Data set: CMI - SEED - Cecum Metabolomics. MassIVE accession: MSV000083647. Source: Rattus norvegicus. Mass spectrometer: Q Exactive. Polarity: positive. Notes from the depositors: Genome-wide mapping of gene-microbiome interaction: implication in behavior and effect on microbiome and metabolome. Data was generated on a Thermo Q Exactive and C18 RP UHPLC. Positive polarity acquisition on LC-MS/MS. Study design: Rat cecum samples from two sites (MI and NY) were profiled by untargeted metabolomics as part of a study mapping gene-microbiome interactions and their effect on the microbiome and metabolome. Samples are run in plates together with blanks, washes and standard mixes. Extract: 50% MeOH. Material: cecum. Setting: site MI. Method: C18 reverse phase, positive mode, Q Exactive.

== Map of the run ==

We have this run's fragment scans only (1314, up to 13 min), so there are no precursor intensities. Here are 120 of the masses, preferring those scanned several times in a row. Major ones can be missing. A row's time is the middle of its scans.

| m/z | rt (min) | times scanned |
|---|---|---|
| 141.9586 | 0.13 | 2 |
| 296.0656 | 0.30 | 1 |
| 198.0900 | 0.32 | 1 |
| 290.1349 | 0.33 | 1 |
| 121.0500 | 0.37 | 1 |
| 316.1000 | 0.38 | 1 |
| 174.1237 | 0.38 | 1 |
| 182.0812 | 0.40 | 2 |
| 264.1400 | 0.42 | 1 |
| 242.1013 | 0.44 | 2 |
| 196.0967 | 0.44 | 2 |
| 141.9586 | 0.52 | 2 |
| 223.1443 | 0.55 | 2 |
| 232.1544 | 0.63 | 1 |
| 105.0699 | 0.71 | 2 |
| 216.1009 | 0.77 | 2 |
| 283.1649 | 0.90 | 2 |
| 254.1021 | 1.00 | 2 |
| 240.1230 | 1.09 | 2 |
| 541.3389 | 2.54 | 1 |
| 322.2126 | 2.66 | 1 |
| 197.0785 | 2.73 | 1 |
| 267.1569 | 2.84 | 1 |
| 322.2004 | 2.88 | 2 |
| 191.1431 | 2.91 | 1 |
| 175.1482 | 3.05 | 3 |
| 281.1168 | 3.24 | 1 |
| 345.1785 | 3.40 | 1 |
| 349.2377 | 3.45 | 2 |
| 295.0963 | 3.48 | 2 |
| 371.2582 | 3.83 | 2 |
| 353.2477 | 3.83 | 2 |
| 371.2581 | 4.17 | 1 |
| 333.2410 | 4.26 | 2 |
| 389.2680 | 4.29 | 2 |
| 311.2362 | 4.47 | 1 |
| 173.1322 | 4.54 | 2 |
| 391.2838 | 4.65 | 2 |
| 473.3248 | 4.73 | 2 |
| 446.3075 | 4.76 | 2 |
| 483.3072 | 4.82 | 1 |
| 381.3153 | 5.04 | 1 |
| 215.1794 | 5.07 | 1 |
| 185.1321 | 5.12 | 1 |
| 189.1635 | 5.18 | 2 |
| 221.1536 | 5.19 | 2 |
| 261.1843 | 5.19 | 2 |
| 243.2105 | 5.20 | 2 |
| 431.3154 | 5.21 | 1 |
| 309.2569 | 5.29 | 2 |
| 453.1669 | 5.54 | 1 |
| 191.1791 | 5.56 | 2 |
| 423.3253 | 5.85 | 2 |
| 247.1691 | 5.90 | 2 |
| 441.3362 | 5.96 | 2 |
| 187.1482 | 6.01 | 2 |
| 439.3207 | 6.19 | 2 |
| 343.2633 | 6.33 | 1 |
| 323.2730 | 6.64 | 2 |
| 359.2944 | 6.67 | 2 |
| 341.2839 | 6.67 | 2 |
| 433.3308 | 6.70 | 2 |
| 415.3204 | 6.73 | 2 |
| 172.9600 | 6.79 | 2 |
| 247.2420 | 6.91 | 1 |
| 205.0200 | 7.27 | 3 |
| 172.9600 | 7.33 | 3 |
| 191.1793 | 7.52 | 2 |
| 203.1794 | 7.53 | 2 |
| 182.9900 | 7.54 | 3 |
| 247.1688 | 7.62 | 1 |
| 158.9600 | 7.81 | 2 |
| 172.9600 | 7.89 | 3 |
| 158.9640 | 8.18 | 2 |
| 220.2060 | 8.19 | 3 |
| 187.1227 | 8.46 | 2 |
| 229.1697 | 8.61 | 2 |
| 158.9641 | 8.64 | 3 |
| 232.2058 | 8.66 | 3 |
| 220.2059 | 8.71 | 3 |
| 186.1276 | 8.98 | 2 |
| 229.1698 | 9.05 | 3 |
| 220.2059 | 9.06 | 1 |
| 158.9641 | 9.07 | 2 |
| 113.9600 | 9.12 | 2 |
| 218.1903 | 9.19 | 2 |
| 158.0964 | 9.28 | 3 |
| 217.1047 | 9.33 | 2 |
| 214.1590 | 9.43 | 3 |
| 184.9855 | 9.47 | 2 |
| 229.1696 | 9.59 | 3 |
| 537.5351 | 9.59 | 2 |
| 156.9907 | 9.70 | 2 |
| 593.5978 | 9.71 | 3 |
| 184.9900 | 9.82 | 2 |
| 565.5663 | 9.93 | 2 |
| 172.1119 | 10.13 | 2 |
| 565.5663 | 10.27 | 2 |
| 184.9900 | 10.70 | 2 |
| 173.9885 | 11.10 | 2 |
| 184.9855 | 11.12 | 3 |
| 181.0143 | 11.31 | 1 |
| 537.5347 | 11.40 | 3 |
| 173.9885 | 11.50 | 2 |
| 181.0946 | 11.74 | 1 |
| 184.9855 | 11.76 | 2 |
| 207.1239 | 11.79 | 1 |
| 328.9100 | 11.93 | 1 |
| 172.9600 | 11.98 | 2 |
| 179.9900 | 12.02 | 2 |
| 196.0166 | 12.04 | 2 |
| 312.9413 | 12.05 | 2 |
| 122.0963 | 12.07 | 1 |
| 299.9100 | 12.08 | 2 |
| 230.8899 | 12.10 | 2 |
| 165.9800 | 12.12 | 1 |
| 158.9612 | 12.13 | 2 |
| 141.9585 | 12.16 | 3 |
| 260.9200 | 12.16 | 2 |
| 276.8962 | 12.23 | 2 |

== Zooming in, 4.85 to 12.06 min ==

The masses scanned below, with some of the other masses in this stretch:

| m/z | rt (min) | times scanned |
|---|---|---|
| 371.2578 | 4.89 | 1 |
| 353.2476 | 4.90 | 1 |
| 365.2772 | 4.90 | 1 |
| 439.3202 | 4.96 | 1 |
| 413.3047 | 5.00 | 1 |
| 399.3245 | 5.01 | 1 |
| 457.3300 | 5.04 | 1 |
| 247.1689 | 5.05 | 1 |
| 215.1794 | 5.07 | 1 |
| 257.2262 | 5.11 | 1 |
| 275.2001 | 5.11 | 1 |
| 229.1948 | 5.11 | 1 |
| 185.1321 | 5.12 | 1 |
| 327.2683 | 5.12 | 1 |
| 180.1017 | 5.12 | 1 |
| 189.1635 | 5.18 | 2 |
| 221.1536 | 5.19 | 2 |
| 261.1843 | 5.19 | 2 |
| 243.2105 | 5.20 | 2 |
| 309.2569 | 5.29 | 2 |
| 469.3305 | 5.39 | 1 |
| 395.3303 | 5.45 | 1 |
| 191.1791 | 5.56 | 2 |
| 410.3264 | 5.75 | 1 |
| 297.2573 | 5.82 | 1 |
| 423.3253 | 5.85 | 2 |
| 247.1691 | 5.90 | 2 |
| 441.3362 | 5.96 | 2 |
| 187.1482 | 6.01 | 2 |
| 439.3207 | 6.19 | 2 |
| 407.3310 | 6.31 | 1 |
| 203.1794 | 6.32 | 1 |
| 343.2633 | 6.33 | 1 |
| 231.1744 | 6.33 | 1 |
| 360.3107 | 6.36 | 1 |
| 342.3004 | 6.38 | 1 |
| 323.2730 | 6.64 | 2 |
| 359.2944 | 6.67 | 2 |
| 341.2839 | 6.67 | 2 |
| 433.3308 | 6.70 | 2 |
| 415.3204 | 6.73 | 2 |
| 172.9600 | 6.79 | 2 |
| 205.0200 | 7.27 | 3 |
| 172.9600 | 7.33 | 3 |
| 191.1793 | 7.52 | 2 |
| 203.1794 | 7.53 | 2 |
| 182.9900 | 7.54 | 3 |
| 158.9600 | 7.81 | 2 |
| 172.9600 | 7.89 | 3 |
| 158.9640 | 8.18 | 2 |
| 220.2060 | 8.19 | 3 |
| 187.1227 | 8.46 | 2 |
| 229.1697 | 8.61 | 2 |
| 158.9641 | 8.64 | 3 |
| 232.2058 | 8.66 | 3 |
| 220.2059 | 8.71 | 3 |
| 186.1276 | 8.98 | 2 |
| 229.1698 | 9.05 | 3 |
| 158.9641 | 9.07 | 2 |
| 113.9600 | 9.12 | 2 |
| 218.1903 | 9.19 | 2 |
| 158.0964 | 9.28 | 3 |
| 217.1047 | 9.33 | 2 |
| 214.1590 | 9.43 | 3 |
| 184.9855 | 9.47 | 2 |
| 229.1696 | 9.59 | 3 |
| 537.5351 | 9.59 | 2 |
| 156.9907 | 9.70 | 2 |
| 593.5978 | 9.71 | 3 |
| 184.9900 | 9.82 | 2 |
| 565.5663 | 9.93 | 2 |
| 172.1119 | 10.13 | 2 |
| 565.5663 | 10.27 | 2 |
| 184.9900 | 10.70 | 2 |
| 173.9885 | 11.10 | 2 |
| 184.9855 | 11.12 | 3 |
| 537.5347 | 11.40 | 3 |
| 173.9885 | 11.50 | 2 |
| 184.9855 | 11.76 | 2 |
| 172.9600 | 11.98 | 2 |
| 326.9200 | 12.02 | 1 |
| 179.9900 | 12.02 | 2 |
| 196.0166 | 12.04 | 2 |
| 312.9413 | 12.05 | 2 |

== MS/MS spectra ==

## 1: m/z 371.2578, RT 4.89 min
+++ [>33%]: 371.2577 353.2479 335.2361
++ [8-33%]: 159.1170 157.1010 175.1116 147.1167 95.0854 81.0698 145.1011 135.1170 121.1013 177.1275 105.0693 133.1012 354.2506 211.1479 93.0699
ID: Composition C24H35O3+; not identified further. (p = 1.00).
Peak formulas, by exact mass: 81.0698 = C6H9+; 93.0699 = C7H9+; 95.0854 = C7H11+; 105.0693 = C8H9+; 121.1013 = C9H13+; 133.1012 = C10H13+; 135.1170 = C10H15+; 145.1011 = C11H13+; 147.1167 = C11H15+; 157.1010 = C12H13+; 159.1170 = C12H15+; 175.1116 = C12H15O+; 177.1275 = C12H17O+; 211.1479 = C16H19+; 335.2361 = C24H31O+ loss of 2 H2O; 353.2479 = C24H33O2+ loss of H2O; 371.2577 = precursor

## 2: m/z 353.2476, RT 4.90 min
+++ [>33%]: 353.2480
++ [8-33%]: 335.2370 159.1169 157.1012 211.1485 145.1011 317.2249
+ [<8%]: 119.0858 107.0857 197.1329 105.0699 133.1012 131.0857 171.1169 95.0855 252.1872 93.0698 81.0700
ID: Composition C24H33O2+; not identified further. (p = 0.99). Likely class: Steroids and steroid derivatives.
Peak formulas, by exact mass: 81.0700 = C6H9+; 93.0698 = C7H9+; 95.0855 = C7H11+; 105.0699 = C8H9+; 107.0857 = C8H11+; 119.0858 = C9H11+; 131.0857 = C10H11+; 133.1012 = C10H13+; 145.1011 = C11H13+; 157.1012 = C12H13+; 159.1169 = C12H15+; 171.1169 = C13H15+; 197.1329 = C15H17+; 211.1485 = C16H19+; 252.1872 = C19H24+•; 317.2249 = C24H29+ loss of 2 H2O; 335.2370 = C24H31O+ loss of H2O; 353.2480 = precursor

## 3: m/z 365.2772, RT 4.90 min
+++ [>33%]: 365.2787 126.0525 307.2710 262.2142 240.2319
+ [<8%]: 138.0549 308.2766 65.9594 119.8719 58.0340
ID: [M+Na]+ of C19H38N2O3: Lauramidopropyl betaine, CCCCCCCCCCCC(=O)NCCC[N+](C)(C)CC(=O)[O-], or an isomer much like it. (p = 0.94). Likely class: Carboxylic acids and derivatives.
Peak formulas, by exact mass: 126.0525 = C4H9NNaO2+; 138.0549 = C7H8NO2+; 240.2319 = C15H30NO+; 262.2142 = C15H29NNaO+; 307.2710 = C17H36N2NaO+ loss of C2H2O2; 365.2787 = precursor

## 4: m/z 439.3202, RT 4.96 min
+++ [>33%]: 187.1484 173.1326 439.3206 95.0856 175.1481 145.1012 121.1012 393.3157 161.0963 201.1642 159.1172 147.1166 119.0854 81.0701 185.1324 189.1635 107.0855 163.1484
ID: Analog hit: a known compound | CC(=CCCC(C)C1CCC2(C)C3=CCC4C(C)(C)C(=O)CCC4(C)C3CCC12C)C(=O)O | [M+H]+ | delta -16.0313 | -CH4. Likely C29H42O3, observed as [M+H]+. The formula is firmer than the structure.
Peak formulas, by exact mass: 81.0701 = C6H9+; 95.0856 = C7H11+; 107.0855 = C8H11+; 119.0854 = C9H11+; 121.1012 = C9H13+; 145.1012 = C11H13+; 147.1166 = C11H15+; 159.1172 = C12H15+; 161.0963 = C11H13O+; 163.1484 = C12H19+; 173.1326 = C13H17+; 175.1481 = C13H19+; 185.1324 = C14H17+; 187.1484 = C14H19+; 189.1635 = C14H21+; 201.1642 = C15H21+; 439.3206 = precursor

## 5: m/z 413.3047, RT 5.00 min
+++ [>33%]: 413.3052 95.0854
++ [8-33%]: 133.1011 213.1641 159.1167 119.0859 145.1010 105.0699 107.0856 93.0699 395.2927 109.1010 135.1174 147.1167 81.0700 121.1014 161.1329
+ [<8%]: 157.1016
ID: Composition C27H41O3+; not identified further. (p = 1.00). Likely class: Steroids and steroid derivatives.
Peak formulas, by exact mass: 81.0700 = C6H9+; 93.0699 = C7H9+; 95.0854 = C7H11+; 105.0699 = C8H9+; 107.0856 = C8H11+; 109.1010 = C8H13+; 119.0859 = C9H11+; 121.1014 = C9H13+; 133.1011 = C10H13+; 135.1174 = C10H15+; 145.1010 = C11H13+; 147.1167 = C11H15+; 157.1016 = C12H13+; 159.1167 = C12H15+; 161.1329 = C12H17+; 213.1641 = C16H21+; 395.2927 = C27H39O2+ loss of H2O; 413.3052 = precursor
Ranked candidates for C27H44O5 [M+H-2H2O]+: CC(=CCCC(C)C1CCC2C3C(O)CC4CC(O)CCC4(C)C3CC(O)C12C)C(=O)O (12%); none of these (88%)

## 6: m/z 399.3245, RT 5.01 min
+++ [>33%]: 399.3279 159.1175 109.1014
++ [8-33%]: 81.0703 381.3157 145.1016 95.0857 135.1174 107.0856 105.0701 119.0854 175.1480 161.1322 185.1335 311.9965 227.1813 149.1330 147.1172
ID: The ion is best explained as C27H43O2+.
Peak formulas, by exact mass: 81.0703 = C6H9+; 95.0857 = C7H11+; 105.0701 = C8H9+; 107.0856 = C8H11+; 109.1014 = C8H13+; 119.0854 = C9H11+; 135.1174 = C10H15+; 145.1016 = C11H13+; 147.1172 = C11H15+; 149.1330 = C11H17+; 159.1175 = C12H15+; 161.1322 = C12H17+; 175.1480 = C13H19+; 381.3157 = C27H41O+ loss of H2O; 399.3279 = precursor

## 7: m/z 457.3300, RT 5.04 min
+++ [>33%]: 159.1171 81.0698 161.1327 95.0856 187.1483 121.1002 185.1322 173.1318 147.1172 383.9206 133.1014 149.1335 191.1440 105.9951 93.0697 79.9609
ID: Composition C29H45O4+; not identified further. (p = 0.94).
Peak formulas, by exact mass: 81.0698 = C6H9+; 93.0697 = C7H9+; 95.0856 = C7H11+; 121.1002 = C9H13+; 133.1014 = C10H13+; 147.1172 = C11H15+; 159.1171 = C12H15+; 161.1327 = C12H17+; 173.1318 = C13H17+; 185.1322 = C14H17+; 187.1483 = C14H19+; 191.1440 = C13H19O+
Ranked candidates for C29H44O4 [M+H]+: CC(C)=CCCC1=C2C(CC3(C)C2CC(O)C2C4(C)CCC(O)C(C)C4CCC23C)OC1=O (11%); C=C1C(O)C(O)CC2(C)C1CCC1(C)C2CC=C2C3CC(C)(C)CCC3(C(=O)O)CCC21C (4%); COC(=O)C12CCC(C)(C)CC1C1=CCC3C(C)(CCC(C)=O)C(=O)CCC3(C)C1(C)CC2 (3%); none of these (82%)

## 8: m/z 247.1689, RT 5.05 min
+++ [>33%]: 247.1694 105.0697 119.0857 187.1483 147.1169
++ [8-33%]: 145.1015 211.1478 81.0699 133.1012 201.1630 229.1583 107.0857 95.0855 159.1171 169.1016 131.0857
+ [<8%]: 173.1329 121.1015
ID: Composition C16H23O2+; not identified further. (p = 1.00).
Peak formulas, by exact mass: 81.0699 = C6H9+; 95.0855 = C7H11+; 105.0697 = C8H9+; 107.0857 = C8H11+; 119.0857 = C9H11+; 121.1015 = C9H13+; 131.0857 = C10H11+; 133.1012 = C10H13+; 145.1015 = C11H13+; 147.1169 = C11H15+; 159.1171 = C12H15+ loss of C4H8O2; 169.1016 = C13H13+; 173.1329 = C13H17+ loss of C3H6O2; 187.1483 = C14H19+ loss of C2H4O2; 201.1630 = C15H21+ loss of CH2O2; 211.1478 = C16H19+ loss of 2 H2O; 229.1583 = C16H21O+ loss of H2O; 247.1694 = precursor

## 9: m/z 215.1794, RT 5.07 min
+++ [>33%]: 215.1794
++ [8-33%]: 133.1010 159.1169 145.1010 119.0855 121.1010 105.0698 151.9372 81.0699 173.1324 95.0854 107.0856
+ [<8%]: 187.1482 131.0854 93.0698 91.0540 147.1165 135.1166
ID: Composition C16H23+; not identified further. (p = 1.00).
Peak formulas, by exact mass: 81.0699 = C6H9+; 91.0540 = C7H7+; 93.0698 = C7H9+; 95.0854 = C7H11+; 105.0698 = C8H9+; 107.0856 = C8H11+; 119.0855 = C9H11+ loss of C7H12; 121.1010 = C9H13+ loss of C7H10; 131.0854 = C10H11+ loss of C6H12; 133.1010 = C10H13+ loss of C6H10; 135.1166 = C10H15+ loss of C6H8; 145.1010 = C11H13+ loss of C5H10; 147.1165 = C11H15+ loss of C5H8; 159.1169 = C12H15+ loss of C4H8; 173.1324 = C13H17+ loss of C3H6; 187.1482 = C14H19+ loss of C2H4; 215.1794 = precursor

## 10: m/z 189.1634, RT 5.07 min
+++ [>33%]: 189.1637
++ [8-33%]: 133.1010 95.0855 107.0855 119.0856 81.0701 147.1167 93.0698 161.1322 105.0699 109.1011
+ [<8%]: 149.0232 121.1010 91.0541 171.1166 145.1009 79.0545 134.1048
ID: Composition C14H21+; not identified further. (p = 1.00).
Peak formulas, by exact mass: 79.0545 = C6H7+; 81.0701 = C6H9+; 91.0541 = C7H7+ loss of C7H14; 93.0698 = C7H9+ loss of C7H12; 95.0855 = C7H11+ loss of C7H10; 105.0699 = C8H9+ loss of C6H12; 107.0855 = C8H11+ loss of C6H10; 109.1011 = C8H13+ loss of C6H8; 119.0856 = C9H11+ loss of C5H10; 121.1010 = C9H13+ loss of C5H8; 133.1010 = C10H13+ loss of C4H8; 145.1009 = C11H13+ loss of C3H8; 147.1167 = C11H15+ loss of C3H6; 161.1322 = C12H17+ loss of C2H4; 189.1637 = precursor

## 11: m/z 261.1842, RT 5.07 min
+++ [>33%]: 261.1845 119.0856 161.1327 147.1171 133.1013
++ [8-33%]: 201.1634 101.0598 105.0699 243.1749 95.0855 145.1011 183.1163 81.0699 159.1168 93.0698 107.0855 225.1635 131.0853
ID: Composition C17H25O2+; not identified further. (p = 1.00).
Peak formulas, by exact mass: 81.0699 = C6H9+; 93.0698 = C7H9+; 95.0855 = C7H11+; 101.0598 = C5H9O2+; 105.0699 = C8H9+; 107.0855 = C8H11+; 119.0856 = C9H11+; 131.0853 = C10H11+; 133.1013 = C10H13+; 145.1011 = C11H13+; 147.1171 = C11H15+; 159.1168 = C12H15+; 161.1327 = C12H17+; 183.1163 = C14H15+; 201.1634 = C15H21+ loss of C2H4O2; 225.1635 = C17H21+ loss of 2 H2O; 243.1749 = C17H23O+ loss of H2O; 261.1845 = precursor

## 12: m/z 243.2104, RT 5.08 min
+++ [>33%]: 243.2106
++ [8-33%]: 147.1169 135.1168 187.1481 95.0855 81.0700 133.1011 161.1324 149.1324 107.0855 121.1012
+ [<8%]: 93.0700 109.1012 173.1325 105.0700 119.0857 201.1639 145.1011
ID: Composition C18H27+; not identified further. (p = 1.00).
Peak formulas, by exact mass: 81.0700 = C6H9+; 93.0700 = C7H9+; 95.0855 = C7H11+; 105.0700 = C8H9+; 107.0855 = C8H11+; 109.1012 = C8H13+; 119.0857 = C9H11+; 121.1012 = C9H13+; 133.1011 = C10H13+; 135.1168 = C10H15+; 145.1011 = C11H13+ loss of C7H14; 147.1169 = C11H15+ loss of C7H12; 149.1324 = C11H17+ loss of C7H10; 161.1324 = C12H17+ loss of C6H10; 173.1325 = C13H17+ loss of C5H10; 187.1481 = C14H19+ loss of C4H8; 201.1639 = C15H21+ loss of C3H6; 243.2106 = precursor

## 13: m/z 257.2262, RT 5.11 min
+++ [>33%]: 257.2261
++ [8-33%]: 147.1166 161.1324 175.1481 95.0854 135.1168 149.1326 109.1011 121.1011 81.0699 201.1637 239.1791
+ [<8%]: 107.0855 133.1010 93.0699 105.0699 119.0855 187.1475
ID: Composition C19H29+; not identified further. (p = 1.00). Likely class: Steroids and steroid derivatives.
Peak formulas, by exact mass: 81.0699 = C6H9+; 93.0699 = C7H9+; 95.0854 = C7H11+; 105.0699 = C8H9+; 107.0855 = C8H11+; 109.1011 = C8H13+; 119.0855 = C9H11+; 121.1011 = C9H13+; 133.1010 = C10H13+; 135.1168 = C10H15+; 147.1166 = C11H15+; 149.1326 = C11H17+; 161.1324 = C12H17+ loss of C7H12; 175.1481 = C13H19+ loss of C6H10; 187.1475 = C14H19+ loss of C5H10; 201.1637 = C15H21+ loss of C4H8; 257.2261 = precursor
Ranked candidates: Androstane-3,17-diol, CC12CCC3C(CCC4CC(O)CCC43C)C1CCC2O as [M+H-2H2O]+ (17%); CC12CCCC1C1CC=C3CC(O)CCC3(C)C1CC2 as [M+H-H2O]+ (9%); CC12CCCC=C1CCC1C2CCC2(C)C(O)CCC12 as [M+H-H2O]+ (9%); none of these (65%)

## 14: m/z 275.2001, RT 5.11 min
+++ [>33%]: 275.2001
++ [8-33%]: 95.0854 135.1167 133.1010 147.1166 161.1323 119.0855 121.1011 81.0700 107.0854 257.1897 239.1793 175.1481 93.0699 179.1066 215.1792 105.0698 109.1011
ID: Composition C18H27O2+; not identified further. (p = 1.00).
Peak formulas, by exact mass: 81.0700 = C6H9+; 93.0699 = C7H9+; 95.0854 = C7H11+; 105.0698 = C8H9+; 107.0854 = C8H11+; 109.1011 = C8H13+; 119.0855 = C9H11+; 121.1011 = C9H13+; 133.1010 = C10H13+; 135.1167 = C10H15+; 147.1166 = C11H15+; 161.1323 = C12H17+; 175.1481 = C13H19+; 179.1066 = C11H15O2+ loss of C7H12; 215.1792 = C16H23+ loss of C2H4O2; 239.1793 = C18H23+ loss of 2 H2O; 257.1897 = C18H25O+ loss of H2O; 275.2001 = precursor

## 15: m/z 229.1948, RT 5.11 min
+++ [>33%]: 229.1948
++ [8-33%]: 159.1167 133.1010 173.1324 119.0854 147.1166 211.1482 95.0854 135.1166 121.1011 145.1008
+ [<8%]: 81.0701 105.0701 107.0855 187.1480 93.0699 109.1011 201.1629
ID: Composition C17H25+; not identified further. (p = 0.99).
Peak formulas, by exact mass: 81.0701 = C6H9+; 93.0699 = C7H9+; 95.0854 = C7H11+; 105.0701 = C8H9+; 107.0855 = C8H11+; 109.1011 = C8H13+; 119.0854 = C9H11+; 121.1011 = C9H13+; 133.1010 = C10H13+ loss of C7H12; 135.1166 = C10H15+ loss of C7H10; 145.1008 = C11H13+ loss of C6H12; 147.1166 = C11H15+ loss of C6H10; 159.1167 = C12H15+ loss of C5H10; 173.1324 = C13H17+ loss of C4H8; 187.1480 = C14H19+ loss of C3H6; 201.1629 = C15H21+ loss of C2H4; 229.1948 = precursor

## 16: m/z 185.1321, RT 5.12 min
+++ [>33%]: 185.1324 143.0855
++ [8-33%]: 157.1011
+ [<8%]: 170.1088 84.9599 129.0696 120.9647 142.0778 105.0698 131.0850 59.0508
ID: Composition C14H17+; not identified further. (p = 1.00).
Peak formulas, by exact mass: 105.0698 = C8H9+ loss of C6H8; 129.0696 = C10H9+ loss of C4H8; 143.0855 = C11H11+ loss of C3H6; 157.1011 = C12H13+ loss of C2H4; 170.1088 = C13H14+•; 185.1324 = precursor

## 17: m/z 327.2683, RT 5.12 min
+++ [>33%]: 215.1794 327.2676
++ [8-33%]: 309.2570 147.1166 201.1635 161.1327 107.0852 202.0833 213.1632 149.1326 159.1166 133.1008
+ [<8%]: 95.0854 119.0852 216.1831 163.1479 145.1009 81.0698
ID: Composition C23H35O+; not identified further. (p = 1.00). Likely class: Steroids and steroid derivatives.
Peak formulas, by exact mass: 81.0698 = C6H9+; 95.0854 = C7H11+; 107.0852 = C8H11+; 119.0852 = C9H11+; 133.1008 = C10H13+; 145.1009 = C11H13+; 147.1166 = C11H15+; 149.1326 = C11H17+; 159.1166 = C12H15+; 161.1327 = C12H17+; 163.1479 = C12H19+; 201.1635 = C15H21+; 213.1632 = C16H21+; 215.1794 = C16H23+; 309.2570 = C23H33+ loss of H2O; 327.2676 = precursor

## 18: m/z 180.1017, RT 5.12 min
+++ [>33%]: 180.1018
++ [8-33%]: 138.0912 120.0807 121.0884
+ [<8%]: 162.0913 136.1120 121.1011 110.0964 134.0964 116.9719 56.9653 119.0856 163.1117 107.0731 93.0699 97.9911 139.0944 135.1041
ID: Composition C10H14NO2+; not identified further. (p = 0.99).
Peak formulas, by exact mass: 93.0699 = C7H9+ loss of C3H5NO2; 110.0964 = C7H12N+ loss of C3H2O2; 119.0856 = C9H11+ loss of CH3NO2; 120.0807 = C8H10N+ loss of C2H4O2; 121.0884 = C8H11N+•; 121.1011 = C9H13+ loss of CHNO2; 134.0964 = C9H12N+ loss of CH2O2; 136.1120 = C9H14N+ loss of CO2; 138.0912 = C8H12NO+ loss of C2H2O; 162.0913 = C10H12NO+ loss of H2O; 180.1018 = precursor

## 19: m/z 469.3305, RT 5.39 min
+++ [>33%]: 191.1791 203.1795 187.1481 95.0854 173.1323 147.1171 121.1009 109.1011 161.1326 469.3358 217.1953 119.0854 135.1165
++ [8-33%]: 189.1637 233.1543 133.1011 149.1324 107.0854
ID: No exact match. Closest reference: 3-O-acetyl-11-hydroxy-beta-boswellic acid, CC(=O)OC1CCC2(C)C(CCC3(C)C2C(O)C=C2C4C(C)C(C)CCC4(C)CCC23C)C1(C)C(=O)O ([M+H-H2O]+ 497.3625), shifted by -28.0313 (-C2H4). Ion formula C30H45O4+. The link is tentative.
Peak formulas, by exact mass: 95.0854 = C7H11+; 107.0854 = C8H11+; 109.1011 = C8H13+; 119.0854 = C9H11+; 121.1009 = C9H13+; 133.1011 = C10H13+; 135.1165 = C10H15+; 147.1171 = C11H15+; 149.1324 = C11H17+; 161.1326 = C12H17+; 173.1323 = C13H17+; 187.1481 = C14H19+; 189.1637 = C14H21+; 191.1791 = C14H23+; 203.1795 = C15H23+; 217.1953 = C16H25+; 233.1543 = C15H21O2+; 469.3358 = precursor

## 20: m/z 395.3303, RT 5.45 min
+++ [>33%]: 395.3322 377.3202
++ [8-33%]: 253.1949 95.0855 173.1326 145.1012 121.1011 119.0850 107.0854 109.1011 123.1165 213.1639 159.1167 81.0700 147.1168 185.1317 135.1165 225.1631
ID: Composition C28H43O+; not identified further. (p = 1.00). Likely class: Steroids and steroid derivatives.
Peak formulas, by exact mass: 81.0700 = C6H9+; 95.0855 = C7H11+; 107.0854 = C8H11+; 109.1011 = C8H13+; 119.0850 = C9H11+; 121.1011 = C9H13+; 123.1165 = C9H15+; 135.1165 = C10H15+; 145.1012 = C11H13+; 147.1168 = C11H15+; 159.1167 = C12H15+; 173.1326 = C13H17+; 185.1317 = C14H17+; 213.1639 = C16H21+; 225.1631 = C17H21+; 253.1949 = C19H25+; 377.3202 = C28H41+ loss of H2O; 395.3322 = precursor

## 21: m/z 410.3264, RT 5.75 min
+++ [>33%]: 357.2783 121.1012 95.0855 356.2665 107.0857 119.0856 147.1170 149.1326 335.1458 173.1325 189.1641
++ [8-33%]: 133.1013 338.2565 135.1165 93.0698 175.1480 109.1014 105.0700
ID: Composition C24H44NO4+; not identified further. (p = 1.00).
Peak formulas, by exact mass: 93.0698 = C7H9+; 95.0855 = C7H11+; 105.0700 = C8H9+; 107.0857 = C8H11+; 109.1014 = C8H13+; 119.0856 = C9H11+; 121.1012 = C9H13+; 133.1013 = C10H13+; 135.1165 = C10H15+; 147.1170 = C11H15+; 149.1326 = C11H17+; 173.1325 = C13H17+; 175.1480 = C13H19+; 189.1641 = C14H21+; 357.2783 = C24H37O2+ loss of 2 H2O + NH3

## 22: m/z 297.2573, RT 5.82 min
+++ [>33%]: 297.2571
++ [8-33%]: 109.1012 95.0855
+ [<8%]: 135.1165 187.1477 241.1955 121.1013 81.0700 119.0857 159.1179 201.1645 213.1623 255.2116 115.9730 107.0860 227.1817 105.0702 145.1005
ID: Best ion formula, uncertain: C22H33+. (p = 0.74).
Peak formulas, by exact mass: 81.0700 = C6H9+; 95.0855 = C7H11+; 105.0702 = C8H9+; 107.0860 = C8H11+; 109.1012 = C8H13+; 119.0857 = C9H11+; 121.1013 = C9H13+; 135.1165 = C10H15+; 145.1005 = C11H13+; 187.1477 = C14H19+; 201.1645 = C15H21+ loss of C7H12; 241.1955 = C18H25+ loss of C4H8; 255.2116 = C19H27+ loss of C3H6; 297.2571 = precursor

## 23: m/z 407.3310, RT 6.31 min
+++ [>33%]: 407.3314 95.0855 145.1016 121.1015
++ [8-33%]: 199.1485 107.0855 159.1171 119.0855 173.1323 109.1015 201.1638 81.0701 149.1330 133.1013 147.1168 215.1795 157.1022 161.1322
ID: Composition C29H43O+; not identified further. (p = 0.99).
Peak formulas, by exact mass: 81.0701 = C6H9+; 95.0855 = C7H11+; 107.0855 = C8H11+; 109.1015 = C8H13+; 119.0855 = C9H11+; 121.1015 = C9H13+; 133.1013 = C10H13+; 145.1016 = C11H13+; 147.1168 = C11H15+; 149.1330 = C11H17+; 159.1171 = C12H15+; 161.1322 = C12H17+; 173.1323 = C13H17+; 199.1485 = C15H19+; 201.1638 = C15H21+; 215.1795 = C16H23+; 407.3314 = precursor

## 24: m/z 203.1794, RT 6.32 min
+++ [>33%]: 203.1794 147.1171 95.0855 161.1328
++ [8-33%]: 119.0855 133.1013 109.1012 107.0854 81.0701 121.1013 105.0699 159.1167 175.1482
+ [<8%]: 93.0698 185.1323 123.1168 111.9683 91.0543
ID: Composition C15H23+; not identified further. (p = 1.00).
Peak formulas, by exact mass: 81.0701 = C6H9+; 91.0543 = C7H7+; 93.0698 = C7H9+; 95.0855 = C7H11+; 105.0699 = C8H9+ loss of C7H14; 107.0854 = C8H11+ loss of C7H12; 109.1012 = C8H13+ loss of C7H10; 119.0855 = C9H11+ loss of C6H12; 121.1013 = C9H13+ loss of C6H10; 123.1168 = C9H15+ loss of C6H8; 133.1013 = C10H13+ loss of C5H10; 147.1171 = C11H15+ loss of C4H8; 159.1167 = C12H15+ loss of C3H8; 161.1328 = C12H17+ loss of C3H6; 175.1482 = C13H19+ loss of C2H4; 203.1794 = precursor

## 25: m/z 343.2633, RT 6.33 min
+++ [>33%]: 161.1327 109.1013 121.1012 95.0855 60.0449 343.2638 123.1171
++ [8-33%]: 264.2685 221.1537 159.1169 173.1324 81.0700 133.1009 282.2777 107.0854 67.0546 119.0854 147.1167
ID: Composition C23H35O2+; not identified further. (p = 0.98).
Peak formulas, by exact mass: 67.0546 = C5H7+; 81.0700 = C6H9+; 95.0855 = C7H11+; 107.0854 = C8H11+; 109.1013 = C8H13+; 119.0854 = C9H11+; 121.1012 = C9H13+; 123.1171 = C9H15+; 133.1009 = C10H13+; 147.1167 = C11H15+; 159.1169 = C12H15+; 161.1327 = C12H17+; 173.1324 = C13H17+; 221.1537 = C14H21O2+; 343.2638 = precursor

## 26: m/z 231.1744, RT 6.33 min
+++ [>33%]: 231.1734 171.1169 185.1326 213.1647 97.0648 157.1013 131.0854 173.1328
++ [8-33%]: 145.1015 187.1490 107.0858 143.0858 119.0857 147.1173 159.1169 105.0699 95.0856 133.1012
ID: Composition C16H23O+; not identified further. (p = 1.00).
Peak formulas, by exact mass: 95.0856 = C7H11+; 97.0648 = C6H9O+; 105.0699 = C8H9+; 107.0858 = C8H11+; 119.0857 = C9H11+; 131.0854 = C10H11+; 133.1012 = C10H13+ loss of C6H10O; 143.0858 = C11H11+ loss of C5H12O; 145.1015 = C11H13+ loss of C5H10O; 147.1173 = C11H15+ loss of C5H8O; 157.1013 = C12H13+ loss of C4H10O; 159.1169 = C12H15+ loss of C4H8O; 171.1169 = C13H15+ loss of C3H8O; 173.1328 = C13H17+ loss of C3H6O; 185.1326 = C14H17+ loss of C2H6O; 187.1490 = C14H19+ loss of C2H4O; 213.1647 = C16H21+ loss of H2O; 231.1734 = precursor

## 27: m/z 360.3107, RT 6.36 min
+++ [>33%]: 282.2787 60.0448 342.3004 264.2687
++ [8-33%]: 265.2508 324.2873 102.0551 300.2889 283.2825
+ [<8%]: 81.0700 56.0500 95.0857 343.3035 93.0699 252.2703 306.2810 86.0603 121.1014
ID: C20H41NO4, seen as [M+H]+: Cer 20:0;O3.
Peak formulas, by exact mass: 56.0500 = C3H6N+; 60.0448 = C2H6NO+; 81.0700 = C6H9+; 86.0603 = C4H8NO+; 93.0699 = C7H9+; 95.0857 = C7H11+; 102.0551 = C4H8NO2+; 121.1014 = C9H13+; 264.2687 = C18H34N+; 282.2787 = C18H36NO+ loss of C2H6O3; 300.2889 = C18H38NO2+ loss of C2H4O2; 342.3004 = C20H40NO3+ loss of H2O

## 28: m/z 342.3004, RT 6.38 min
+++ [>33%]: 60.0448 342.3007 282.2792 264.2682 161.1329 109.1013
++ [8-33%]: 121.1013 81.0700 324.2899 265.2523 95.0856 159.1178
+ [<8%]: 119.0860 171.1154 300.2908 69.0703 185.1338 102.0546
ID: Elutes with scan 27, and the two masses fit one molecule, C20H41NO4, as [M+H]+ there and [M+H-H2O]+ here. The ion is then C20H40NO3+.
Peak formulas, by exact mass: 60.0448 = C2H6NO+; 69.0703 = C5H9+; 81.0700 = C6H9+; 95.0856 = C7H11+; 102.0546 = C4H8NO2+; 109.1013 = C8H13+; 119.0860 = C9H11+; 121.1013 = C9H13+; 161.1329 = C12H17+; 264.2682 = C18H34N+ loss of C2H6O3; 265.2523 = C18H33O+ loss of C2H7NO2; 282.2792 = C18H36NO+ loss of C2H4O2; 300.2908 = C18H38NO2+ loss of C2H2O; 324.2899 = C20H38NO2+ loss of H2O; 342.3007 = precursor

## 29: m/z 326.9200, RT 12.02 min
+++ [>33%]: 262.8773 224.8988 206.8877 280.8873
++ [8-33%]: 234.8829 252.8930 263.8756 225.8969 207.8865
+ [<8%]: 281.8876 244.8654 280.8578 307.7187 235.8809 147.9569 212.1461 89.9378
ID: Likely inorganic or metal-containing ion. (p = 0.80)

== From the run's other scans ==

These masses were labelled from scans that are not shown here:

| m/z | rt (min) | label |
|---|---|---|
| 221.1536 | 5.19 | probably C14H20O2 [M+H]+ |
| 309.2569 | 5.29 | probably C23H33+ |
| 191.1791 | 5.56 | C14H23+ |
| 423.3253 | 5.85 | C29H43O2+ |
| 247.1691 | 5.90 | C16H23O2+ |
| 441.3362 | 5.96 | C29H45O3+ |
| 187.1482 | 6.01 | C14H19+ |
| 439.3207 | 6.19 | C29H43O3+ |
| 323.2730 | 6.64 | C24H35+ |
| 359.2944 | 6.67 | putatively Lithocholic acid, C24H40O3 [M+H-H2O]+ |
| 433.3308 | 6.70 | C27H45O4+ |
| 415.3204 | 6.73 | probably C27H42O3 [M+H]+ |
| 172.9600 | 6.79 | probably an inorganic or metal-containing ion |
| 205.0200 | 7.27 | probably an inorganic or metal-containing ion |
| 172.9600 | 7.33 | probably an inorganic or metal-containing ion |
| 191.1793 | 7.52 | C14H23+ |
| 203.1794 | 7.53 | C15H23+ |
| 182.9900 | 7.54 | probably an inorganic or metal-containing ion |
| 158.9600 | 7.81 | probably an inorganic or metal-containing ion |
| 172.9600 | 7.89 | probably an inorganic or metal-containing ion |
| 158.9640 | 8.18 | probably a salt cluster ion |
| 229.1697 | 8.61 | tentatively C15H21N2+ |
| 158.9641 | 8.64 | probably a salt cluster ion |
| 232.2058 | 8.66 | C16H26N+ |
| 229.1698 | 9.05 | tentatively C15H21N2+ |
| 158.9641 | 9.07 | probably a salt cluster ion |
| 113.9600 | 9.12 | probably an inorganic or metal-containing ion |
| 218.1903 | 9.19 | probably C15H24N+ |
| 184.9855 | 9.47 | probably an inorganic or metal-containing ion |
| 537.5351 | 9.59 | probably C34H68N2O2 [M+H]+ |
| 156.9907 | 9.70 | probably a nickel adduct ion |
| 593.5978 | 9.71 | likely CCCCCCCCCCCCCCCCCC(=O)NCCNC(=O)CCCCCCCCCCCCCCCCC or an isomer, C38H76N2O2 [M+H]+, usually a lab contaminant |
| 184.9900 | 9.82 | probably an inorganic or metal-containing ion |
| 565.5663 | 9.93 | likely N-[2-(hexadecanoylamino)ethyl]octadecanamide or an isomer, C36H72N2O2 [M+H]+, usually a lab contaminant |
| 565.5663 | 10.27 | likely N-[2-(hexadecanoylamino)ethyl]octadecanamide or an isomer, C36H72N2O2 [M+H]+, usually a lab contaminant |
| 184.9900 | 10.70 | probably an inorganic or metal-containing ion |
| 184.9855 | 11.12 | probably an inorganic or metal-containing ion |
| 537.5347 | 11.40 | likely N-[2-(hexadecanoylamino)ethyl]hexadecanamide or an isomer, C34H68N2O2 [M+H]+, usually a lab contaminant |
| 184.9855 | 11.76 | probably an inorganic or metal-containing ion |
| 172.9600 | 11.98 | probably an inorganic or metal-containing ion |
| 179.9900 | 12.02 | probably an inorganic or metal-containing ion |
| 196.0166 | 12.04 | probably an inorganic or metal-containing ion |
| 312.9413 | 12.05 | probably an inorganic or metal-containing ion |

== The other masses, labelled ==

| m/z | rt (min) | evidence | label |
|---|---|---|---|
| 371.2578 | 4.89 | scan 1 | C24H35O3+ |
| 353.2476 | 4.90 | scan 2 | C24H33O2+ |
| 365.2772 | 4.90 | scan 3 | Lauramidopropyl betaine or an isomer, C19H38N2O3 [M+Na]+, usually a lab contaminant |
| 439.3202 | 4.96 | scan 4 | probably C29H42O3 [M+H]+ |
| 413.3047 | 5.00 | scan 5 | C27H41O3+ |
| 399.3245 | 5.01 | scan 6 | C27H43O2+ |
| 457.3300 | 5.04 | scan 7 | C29H45O4+ |
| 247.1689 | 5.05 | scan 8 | C16H23O2+ |
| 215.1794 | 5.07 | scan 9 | C16H23+ |
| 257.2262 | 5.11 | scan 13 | C19H29+ |
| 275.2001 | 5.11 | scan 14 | C18H27O2+ |
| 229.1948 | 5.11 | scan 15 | C17H25+ |
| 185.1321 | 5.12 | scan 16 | C14H17+ |
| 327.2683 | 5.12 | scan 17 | C23H35O+ |
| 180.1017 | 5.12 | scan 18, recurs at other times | C10H14NO2+ (perhaps background, or a peak's tail) |
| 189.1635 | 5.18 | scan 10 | C14H21+ |
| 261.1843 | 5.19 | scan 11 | C17H25O2+ |
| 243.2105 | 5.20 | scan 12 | C18H27+ |
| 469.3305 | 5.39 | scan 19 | C30H45O4+ |
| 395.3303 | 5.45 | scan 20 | C28H43O+ |
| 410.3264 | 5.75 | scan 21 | C24H44NO4+ |
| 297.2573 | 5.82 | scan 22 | tentatively C22H33+ |
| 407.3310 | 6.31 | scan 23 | C29H43O+ |
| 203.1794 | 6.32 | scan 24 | C15H23+ |
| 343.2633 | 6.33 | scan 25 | C23H35O2+ |
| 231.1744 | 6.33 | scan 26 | C16H23O+ |
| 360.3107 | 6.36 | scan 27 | putatively Cer 20:0;O3, C20H41NO4 [M+H]+ |
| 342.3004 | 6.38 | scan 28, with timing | probably [M+H-H2O]+ of the molecule that gives 360.3107 (putatively Cer 20:0;O3) |
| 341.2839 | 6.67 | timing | probably [M+H-2H2O]+ of the molecule that gives 359.2944 (putatively Lithocholic acid) |
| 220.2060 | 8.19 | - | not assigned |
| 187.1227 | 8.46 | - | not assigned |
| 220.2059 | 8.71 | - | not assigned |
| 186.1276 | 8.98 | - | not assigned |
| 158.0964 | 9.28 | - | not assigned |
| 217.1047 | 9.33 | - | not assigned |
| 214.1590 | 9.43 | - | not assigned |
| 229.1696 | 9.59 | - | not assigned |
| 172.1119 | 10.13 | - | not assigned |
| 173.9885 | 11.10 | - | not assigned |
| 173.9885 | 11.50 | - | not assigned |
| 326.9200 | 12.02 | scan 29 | probably an inorganic or metal-containing ion |

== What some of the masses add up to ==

- At 6.36 min, 2 masses probably come from one molecule, putatively Cer 20:0;O3 (C20H41NO4): 360.3107 [M+H]+ and 342.3004 [M+H-H2O]+.
- At 6.67 min, 2 masses probably come from one molecule, putatively Lithocholic acid (C24H40O3): 359.2944 [M+H-H2O]+ and 341.2839 [M+H-2H2O]+.